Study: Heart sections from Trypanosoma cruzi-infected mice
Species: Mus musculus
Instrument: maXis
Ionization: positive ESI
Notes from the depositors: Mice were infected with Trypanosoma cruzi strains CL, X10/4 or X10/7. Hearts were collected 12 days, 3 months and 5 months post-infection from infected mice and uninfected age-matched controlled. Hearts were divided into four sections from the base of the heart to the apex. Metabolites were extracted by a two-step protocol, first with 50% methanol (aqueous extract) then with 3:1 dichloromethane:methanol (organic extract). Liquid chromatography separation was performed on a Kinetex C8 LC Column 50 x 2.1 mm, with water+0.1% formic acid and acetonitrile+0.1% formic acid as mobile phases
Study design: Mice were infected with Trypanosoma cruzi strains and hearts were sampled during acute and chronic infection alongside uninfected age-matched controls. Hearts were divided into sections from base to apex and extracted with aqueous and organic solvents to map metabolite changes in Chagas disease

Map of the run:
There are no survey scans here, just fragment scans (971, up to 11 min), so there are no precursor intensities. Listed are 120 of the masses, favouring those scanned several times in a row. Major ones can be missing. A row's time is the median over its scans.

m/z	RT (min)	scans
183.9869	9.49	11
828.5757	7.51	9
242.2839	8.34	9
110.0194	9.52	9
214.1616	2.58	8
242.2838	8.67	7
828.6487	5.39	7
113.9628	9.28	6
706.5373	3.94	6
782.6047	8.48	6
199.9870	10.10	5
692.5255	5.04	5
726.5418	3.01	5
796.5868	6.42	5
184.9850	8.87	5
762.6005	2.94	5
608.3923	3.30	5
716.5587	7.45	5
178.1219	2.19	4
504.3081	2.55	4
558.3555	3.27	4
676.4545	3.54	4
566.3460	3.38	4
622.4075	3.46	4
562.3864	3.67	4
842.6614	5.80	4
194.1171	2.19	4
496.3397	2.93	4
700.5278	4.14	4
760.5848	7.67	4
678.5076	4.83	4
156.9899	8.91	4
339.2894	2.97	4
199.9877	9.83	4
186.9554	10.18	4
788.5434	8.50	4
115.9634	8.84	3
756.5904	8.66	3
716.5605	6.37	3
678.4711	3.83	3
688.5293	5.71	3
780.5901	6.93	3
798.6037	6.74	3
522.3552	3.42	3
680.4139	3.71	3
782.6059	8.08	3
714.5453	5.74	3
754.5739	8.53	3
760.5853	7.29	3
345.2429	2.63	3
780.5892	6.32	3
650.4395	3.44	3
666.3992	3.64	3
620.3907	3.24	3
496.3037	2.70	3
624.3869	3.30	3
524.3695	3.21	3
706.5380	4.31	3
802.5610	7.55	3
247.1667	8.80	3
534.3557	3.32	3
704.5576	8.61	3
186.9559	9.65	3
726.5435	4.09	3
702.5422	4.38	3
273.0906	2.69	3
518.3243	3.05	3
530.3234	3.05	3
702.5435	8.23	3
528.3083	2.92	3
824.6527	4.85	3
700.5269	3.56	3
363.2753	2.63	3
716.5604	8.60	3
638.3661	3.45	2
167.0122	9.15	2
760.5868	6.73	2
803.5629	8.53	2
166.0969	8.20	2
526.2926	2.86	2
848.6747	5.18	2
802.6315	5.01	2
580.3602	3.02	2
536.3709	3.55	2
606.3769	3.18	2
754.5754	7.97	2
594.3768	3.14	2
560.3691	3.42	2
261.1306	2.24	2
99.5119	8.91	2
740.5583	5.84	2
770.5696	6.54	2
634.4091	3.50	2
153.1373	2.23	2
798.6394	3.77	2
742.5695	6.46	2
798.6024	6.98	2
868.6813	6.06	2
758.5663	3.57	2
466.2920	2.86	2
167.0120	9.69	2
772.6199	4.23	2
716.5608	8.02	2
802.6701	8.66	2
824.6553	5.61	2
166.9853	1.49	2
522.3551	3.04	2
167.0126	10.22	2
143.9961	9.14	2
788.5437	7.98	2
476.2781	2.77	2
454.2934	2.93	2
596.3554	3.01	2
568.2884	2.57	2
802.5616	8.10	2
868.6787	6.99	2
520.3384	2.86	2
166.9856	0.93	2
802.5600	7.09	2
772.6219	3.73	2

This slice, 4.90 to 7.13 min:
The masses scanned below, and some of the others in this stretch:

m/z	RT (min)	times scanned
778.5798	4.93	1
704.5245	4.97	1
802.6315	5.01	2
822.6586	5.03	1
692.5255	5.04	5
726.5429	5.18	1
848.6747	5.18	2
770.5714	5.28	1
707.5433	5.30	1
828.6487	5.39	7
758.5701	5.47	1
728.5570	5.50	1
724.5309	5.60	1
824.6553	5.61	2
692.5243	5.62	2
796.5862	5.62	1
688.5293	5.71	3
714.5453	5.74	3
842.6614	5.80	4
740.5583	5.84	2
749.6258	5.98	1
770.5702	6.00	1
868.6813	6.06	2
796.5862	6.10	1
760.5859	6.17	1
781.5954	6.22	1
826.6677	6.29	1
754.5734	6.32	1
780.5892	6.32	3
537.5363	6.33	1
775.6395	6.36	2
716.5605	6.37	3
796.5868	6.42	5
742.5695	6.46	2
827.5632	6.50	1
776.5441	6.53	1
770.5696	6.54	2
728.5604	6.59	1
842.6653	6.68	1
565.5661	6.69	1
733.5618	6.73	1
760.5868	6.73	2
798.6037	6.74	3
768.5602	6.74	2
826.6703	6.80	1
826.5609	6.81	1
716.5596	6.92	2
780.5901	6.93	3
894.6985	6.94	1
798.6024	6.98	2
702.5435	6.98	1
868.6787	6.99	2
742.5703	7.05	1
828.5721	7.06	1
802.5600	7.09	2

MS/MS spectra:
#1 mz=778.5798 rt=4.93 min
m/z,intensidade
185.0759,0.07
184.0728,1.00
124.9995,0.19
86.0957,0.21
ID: Tentative composition C45H81NO7P+.
Annotated peaks: m/z 86.0957 C5H12N+

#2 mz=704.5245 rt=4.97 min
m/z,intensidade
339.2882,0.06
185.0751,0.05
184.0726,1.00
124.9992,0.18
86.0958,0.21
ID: Level 3: PC 30:1 | C38H74NO8P | [M+H]+.
Annotated peaks: m/z 86.0958 C5H12N+ | m/z 339.2882 C21H39O3+

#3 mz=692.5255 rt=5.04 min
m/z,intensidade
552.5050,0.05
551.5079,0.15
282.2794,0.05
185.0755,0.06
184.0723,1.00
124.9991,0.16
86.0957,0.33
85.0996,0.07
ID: The ion is C37H75NO8P+.
Annotated peaks: m/z 85.0996 C6H13+ | m/z 86.0957 C5H12N+

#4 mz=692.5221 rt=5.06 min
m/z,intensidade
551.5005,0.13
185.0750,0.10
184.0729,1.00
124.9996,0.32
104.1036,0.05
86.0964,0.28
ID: The ion is C37H75NO8P+.
Annotated peaks: m/z 86.0964 C5H12N+ | m/z 551.5005 C35H67O4+

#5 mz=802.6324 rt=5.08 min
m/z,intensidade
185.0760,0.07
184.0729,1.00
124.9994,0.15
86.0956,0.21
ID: PC 37:1, C45H88NO8P, [M+H]+; phosphatidylcholine by its class-specific fragments.
Annotated peaks: m/z 86.0956 C5H12N+

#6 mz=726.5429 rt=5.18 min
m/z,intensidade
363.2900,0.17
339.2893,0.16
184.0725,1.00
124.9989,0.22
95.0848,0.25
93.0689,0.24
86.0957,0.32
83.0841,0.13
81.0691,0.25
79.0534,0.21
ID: Tentative composition C41H77NO7P+. This ion alone may not settle the call.
Annotated peaks: m/z 79.0534 C6H7+ | m/z 81.0691 C6H9+ | m/z 83.0841 C6H11+ | m/z 86.0957 C5H12N+ | m/z 93.0689 C7H9+ | m/z 95.0848 C7H11+ | m/z 363.2900 C26H37N+•

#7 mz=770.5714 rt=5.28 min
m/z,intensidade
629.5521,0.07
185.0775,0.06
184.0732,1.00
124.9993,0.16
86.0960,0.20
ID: The ion is best explained as C43H81NO8P+.
Annotated peaks: m/z 86.0960 C5H12N+

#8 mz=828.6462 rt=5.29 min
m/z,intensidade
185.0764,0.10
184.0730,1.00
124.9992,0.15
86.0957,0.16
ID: The ion is C47H91NO8P+. Likely class: Glycerophospholipids.
Annotated peaks: m/z 86.0957 C5H12N+

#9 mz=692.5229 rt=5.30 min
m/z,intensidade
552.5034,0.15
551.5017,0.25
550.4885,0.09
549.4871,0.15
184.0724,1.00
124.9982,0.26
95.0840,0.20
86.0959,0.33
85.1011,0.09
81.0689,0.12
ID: The ion is C37H75NO8P+.
Annotated peaks: m/z 81.0689 C6H9+ | m/z 85.1011 C6H13+ | m/z 86.0959 C5H12N+ | m/z 95.0840 C7H11+ | m/z 549.4871 C35H65O4+ | m/z 550.4885 C31H69NO4P+ | m/z 551.5017 C35H67O4+

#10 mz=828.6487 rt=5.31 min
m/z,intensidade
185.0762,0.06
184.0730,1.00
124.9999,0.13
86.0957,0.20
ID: The ion is C47H91NO8P+.
Annotated peaks: m/z 86.0957 C5H12N+

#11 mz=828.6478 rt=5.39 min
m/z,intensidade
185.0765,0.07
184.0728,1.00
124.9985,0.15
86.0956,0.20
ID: The ion is C47H91NO8P+.
Annotated peaks: m/z 86.0956 C5H12N+

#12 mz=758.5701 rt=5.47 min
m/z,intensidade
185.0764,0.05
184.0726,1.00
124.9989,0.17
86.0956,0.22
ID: Lipid: PC 34:2 (C42H80NO8P, [M+H]+).
Annotated peaks: m/z 86.0956 C5H12N+

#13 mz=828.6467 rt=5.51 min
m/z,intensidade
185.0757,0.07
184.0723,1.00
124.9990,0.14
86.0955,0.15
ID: The ion is C47H91NO8P+.
Annotated peaks: m/z 86.0955 C5H12N+

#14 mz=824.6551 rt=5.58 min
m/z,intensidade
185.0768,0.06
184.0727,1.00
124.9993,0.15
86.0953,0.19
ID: [M+H]+ of PC O-40:4, C48H90NO7P (rule-based lipid annotation). Only the total of carbons and double bonds is known.
Annotated peaks: m/z 86.0953 C5H12N+

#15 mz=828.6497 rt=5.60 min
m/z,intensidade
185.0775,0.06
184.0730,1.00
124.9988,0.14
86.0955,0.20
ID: Tentative composition C47H91NO8P+. This scan alone may not settle the call.
Annotated peaks: m/z 86.0955 C5H12N+

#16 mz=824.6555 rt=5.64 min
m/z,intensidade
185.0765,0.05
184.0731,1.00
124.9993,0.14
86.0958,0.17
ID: Lipid: PC O-40:4 (C48H90NO7P, [M+H]+).
Annotated peaks: m/z 86.0958 C5H12N+

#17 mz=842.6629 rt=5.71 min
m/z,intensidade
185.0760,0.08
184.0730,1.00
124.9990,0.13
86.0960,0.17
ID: [M+H]+ of PC 40:2, C48H92NO8P (rule-based lipid annotation). Only the total of carbons and double bonds is known.
Annotated peaks: m/z 86.0960 C5H12N+

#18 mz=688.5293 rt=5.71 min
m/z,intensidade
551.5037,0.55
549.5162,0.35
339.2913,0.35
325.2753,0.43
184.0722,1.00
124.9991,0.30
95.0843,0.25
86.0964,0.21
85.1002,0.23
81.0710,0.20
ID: ether phosphatidylcholine; PC O-30:2; C38H74NO7P; [M+H]+.
Annotated peaks: m/z 85.1002 C6H13+ | m/z 86.0964 C5H12N+ | m/z 95.0843 C7H11+ | m/z 325.2753 C23H35N+• | m/z 339.2913 C24H37N+• | m/z 551.5037 C35H67O4+

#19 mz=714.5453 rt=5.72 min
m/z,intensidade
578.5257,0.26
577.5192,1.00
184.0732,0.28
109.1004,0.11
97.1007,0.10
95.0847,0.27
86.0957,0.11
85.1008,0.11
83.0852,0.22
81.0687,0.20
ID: Tentative composition C40H77NO7P+.
Annotated peaks: m/z 81.0687 C6H9+ | m/z 83.0852 C6H11+ | m/z 85.1008 C6H13+ | m/z 86.0957 C5H12N+ | m/z 95.0847 C7H11+ | m/z 97.1007 C7H13+ | m/z 109.1004 C8H13+ | m/z 577.5192 C37H69O4+ | m/z 578.5257 C33H73NO4P+

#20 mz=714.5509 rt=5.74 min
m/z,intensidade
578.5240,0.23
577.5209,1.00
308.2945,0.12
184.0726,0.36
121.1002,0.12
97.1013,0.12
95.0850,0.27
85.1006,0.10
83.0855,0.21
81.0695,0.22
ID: Fragments with one fitting formula: 121.1002 C9H13+, 97.1013 C7H13+, 95.0850 C7H11+, 85.1006 C6H13+, 83.0855 C6H11+, 81.0695 C6H9+.

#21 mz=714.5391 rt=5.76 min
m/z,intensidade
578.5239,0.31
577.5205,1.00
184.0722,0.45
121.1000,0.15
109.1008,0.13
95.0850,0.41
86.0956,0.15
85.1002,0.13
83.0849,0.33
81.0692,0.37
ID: Tentative composition C40H77NO7P+.
Annotated peaks: m/z 81.0692 C6H9+ | m/z 83.0849 C6H11+ | m/z 85.1002 C6H13+ | m/z 86.0956 C5H12N+ | m/z 95.0850 C7H11+ | m/z 109.1008 C8H13+ | m/z 121.1000 C9H13+

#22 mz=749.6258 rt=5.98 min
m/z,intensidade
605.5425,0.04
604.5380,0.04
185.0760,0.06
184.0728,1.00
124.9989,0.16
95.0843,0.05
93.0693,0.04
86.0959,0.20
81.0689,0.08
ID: Fragments with one fitting formula: 86.0959 C5H12N+, 81.0689 C6H9+.

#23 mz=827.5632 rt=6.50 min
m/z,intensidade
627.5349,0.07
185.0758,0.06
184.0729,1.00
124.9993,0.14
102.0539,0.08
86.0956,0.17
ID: Fragments with one fitting formula: 102.0539 C4H8NO2+, 86.0956 C5H12N+.

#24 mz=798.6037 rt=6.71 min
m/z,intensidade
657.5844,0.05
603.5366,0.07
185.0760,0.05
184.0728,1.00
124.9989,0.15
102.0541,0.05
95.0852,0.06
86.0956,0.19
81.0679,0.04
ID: Formula only (level 4): ion C45H85NO8P+; adduct uncertain.
Annotated peaks: m/z 86.0956 C5H12N+ | m/z 95.0852 C7H11+ | m/z 102.0541 C4H8NO2+

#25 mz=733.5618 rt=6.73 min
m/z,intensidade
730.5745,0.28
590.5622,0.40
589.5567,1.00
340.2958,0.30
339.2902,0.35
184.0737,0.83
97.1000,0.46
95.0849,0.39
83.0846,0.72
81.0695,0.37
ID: Fragments with one fitting formula: 97.1000 C7H13+, 95.0849 C7H11+, 83.0846 C6H11+, 81.0695 C6H9+.

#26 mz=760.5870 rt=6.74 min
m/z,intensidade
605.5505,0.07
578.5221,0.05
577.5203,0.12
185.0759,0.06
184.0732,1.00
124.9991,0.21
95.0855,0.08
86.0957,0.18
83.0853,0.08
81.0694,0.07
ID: phosphatidylcholine; PC 34:1; C42H82NO8P; [M+H]+.
Annotated peaks: m/z 81.0694 C6H9+ | m/z 83.0853 C6H11+ | m/z 86.0957 C5H12N+ | m/z 95.0855 C7H11+ | m/z 577.5203 C40H67NO+• | m/z 605.5505 C39H73O4+

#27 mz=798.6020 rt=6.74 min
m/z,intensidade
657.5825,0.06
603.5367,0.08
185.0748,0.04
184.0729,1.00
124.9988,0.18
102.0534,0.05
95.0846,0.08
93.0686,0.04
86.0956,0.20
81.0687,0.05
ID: The ion is best explained as C45H85NO8P+.
Annotated peaks: m/z 81.0687 C6H9+ | m/z 86.0956 C5H12N+ | m/z 93.0686 C7H9+ | m/z 95.0846 C7H11+ | m/z 102.0534 C4H8NO2+

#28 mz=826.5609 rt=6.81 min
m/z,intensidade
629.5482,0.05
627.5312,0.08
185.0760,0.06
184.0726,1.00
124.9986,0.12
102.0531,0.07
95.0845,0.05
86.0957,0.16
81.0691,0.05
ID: Fragments with one fitting formula: 102.0531 C4H8NO2+, 86.0957 C5H12N+, 81.0691 C6H9+.

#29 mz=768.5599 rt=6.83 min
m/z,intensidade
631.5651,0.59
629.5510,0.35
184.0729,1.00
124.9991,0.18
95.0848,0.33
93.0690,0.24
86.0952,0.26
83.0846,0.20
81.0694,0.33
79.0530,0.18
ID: Fragments with one fitting formula: 95.0848 C7H11+, 93.0690 C7H9+, 86.0952 C5H12N+, 83.0846 C6H11+, 81.0694 C6H9+.

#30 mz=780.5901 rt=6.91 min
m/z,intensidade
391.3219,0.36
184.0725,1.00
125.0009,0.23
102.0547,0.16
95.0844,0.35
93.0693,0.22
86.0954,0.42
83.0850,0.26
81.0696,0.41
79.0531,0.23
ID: Tentative composition C45H83NO7P+. Likely class: Glycerophospholipids.
Annotated peaks: m/z 79.0531 C6H7+ | m/z 81.0696 C6H9+ | m/z 83.0850 C6H11+ | m/z 86.0954 C5H12N+ | m/z 93.0693 C7H9+ | m/z 95.0844 C7H11+ | m/z 102.0547 C4H8NO2+ | m/z 391.3219 C28H41N+•

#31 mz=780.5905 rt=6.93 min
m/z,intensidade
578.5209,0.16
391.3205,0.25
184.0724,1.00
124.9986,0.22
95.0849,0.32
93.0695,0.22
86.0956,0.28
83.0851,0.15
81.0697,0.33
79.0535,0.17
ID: Tentative composition C45H83NO7P+.
Annotated peaks: m/z 79.0535 C6H7+ | m/z 81.0697 C6H9+ | m/z 83.0851 C6H11+ | m/z 86.0956 C5H12N+ | m/z 93.0695 C7H9+ | m/z 95.0849 C7H11+

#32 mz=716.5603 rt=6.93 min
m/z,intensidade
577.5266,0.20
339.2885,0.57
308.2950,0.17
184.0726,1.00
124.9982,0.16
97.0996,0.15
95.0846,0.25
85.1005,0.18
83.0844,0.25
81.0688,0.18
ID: The ion is C40H79NO7P+.
Annotated peaks: m/z 81.0688 C6H9+ | m/z 83.0844 C6H11+ | m/z 85.1005 C6H13+ | m/z 95.0846 C7H11+ | m/z 97.0996 C7H13+ | m/z 339.2885 C21H39O3+ | m/z 577.5266 C34H74O4P+

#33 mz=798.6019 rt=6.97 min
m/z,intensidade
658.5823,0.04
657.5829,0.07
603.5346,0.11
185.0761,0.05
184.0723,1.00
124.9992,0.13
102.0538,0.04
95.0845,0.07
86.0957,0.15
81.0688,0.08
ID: Formula only (level 4): ion C45H85NO8P+; adduct uncertain.
Annotated peaks: m/z 81.0688 C6H9+ | m/z 86.0957 C5H12N+ | m/z 95.0845 C7H11+ | m/z 102.0538 C4H8NO2+ | m/z 658.5823 C39H81NO4P+

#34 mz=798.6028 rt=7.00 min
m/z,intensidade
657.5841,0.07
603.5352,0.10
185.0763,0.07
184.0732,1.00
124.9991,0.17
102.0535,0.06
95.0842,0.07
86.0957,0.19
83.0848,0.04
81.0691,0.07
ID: Precursor ion composition C45H85NO8P+; no structure assigned.
Annotated peaks: m/z 81.0691 C6H9+ | m/z 83.0848 C6H11+ | m/z 86.0957 C5H12N+ | m/z 95.0842 C7H11+ | m/z 102.0535 C4H8NO2+

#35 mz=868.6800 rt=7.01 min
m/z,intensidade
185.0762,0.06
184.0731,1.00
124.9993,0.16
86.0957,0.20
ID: [M+H]+ of PC 42:3, C50H94NO8P (rule-based lipid annotation). Only the total of carbons and double bonds is known.
Annotated peaks: m/z 86.0957 C5H12N+

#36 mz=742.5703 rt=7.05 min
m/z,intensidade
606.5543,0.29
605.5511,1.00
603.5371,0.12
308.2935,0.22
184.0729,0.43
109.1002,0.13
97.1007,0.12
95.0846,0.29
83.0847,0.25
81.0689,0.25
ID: A weak lead: PC O-32:0, C40H82NO7P, [M+Na]+. This ion alone may not settle the call.
Annotated peaks: m/z 81.0689 C6H9+ | m/z 83.0847 C6H11+ | m/z 95.0846 C7H11+ | m/z 97.1007 C7H13+ | m/z 109.1002 C8H13+ | m/z 308.2935 C20H38NO+

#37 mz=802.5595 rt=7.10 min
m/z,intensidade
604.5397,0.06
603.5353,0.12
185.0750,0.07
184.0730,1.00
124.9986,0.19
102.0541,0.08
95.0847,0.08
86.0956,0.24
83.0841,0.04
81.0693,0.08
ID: Fragments with one fitting formula: 102.0541 C4H8NO2+, 95.0847 C7H11+, 86.0956 C5H12N+, 81.0693 C6H9+.

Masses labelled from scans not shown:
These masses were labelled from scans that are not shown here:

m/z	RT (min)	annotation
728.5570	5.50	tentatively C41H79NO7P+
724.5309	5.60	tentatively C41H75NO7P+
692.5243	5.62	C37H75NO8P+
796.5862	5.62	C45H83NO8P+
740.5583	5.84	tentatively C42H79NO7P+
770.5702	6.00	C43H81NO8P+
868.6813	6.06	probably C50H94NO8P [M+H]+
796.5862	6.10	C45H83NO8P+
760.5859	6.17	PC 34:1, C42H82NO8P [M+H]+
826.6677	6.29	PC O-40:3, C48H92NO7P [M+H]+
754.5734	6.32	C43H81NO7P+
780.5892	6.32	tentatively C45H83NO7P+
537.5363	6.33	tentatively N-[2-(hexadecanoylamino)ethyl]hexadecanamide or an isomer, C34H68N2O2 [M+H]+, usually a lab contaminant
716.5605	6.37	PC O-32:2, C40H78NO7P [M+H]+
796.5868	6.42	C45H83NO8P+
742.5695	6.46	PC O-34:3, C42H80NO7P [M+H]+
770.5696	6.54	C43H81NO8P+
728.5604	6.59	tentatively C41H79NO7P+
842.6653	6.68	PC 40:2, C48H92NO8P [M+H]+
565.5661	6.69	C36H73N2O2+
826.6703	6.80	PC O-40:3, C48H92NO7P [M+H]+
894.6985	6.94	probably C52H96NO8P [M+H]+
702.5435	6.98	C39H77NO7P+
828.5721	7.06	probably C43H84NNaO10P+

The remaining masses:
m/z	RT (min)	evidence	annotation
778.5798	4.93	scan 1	tentatively C45H81NO7P+
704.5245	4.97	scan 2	PC 30:1, C38H74NO8P [M+H]+
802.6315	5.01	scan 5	PC 37:1, C45H88NO8P [M+H]+
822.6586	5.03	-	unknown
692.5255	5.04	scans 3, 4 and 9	C37H75NO8P+
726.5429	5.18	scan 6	tentatively C41H77NO7P+
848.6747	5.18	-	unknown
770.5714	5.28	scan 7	C43H81NO8P+
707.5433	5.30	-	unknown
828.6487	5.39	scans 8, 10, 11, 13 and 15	C47H91NO8P+
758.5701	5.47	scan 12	PC 34:2, C42H80NO8P [M+H]+
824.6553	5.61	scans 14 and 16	PC O-40:4, C48H90NO7P [M+H]+
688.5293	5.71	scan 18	PC O-30:2, C38H74NO7P [M+H]+
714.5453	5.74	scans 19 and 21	tentatively C40H77NO7P+
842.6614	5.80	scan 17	PC 40:2, C48H92NO8P [M+H]+
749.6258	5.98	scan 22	unknown
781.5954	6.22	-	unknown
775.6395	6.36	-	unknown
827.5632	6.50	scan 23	unknown
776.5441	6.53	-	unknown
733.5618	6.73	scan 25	unknown
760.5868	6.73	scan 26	PC 34:1, C42H82NO8P [M+H]+
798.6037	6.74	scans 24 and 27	C45H85NO8P+
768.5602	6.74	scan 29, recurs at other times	unknown (perhaps background, or a peak's tail)
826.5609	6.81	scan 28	unknown
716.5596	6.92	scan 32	C40H79NO7P+
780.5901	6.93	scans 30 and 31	tentatively C45H83NO7P+
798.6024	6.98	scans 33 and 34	C45H85NO8P+
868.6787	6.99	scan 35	PC 42:3, C50H94NO8P [M+H]+
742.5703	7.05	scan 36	tentatively PC O-32:0, C40H82NO7P [M+Na]+
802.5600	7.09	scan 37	unknown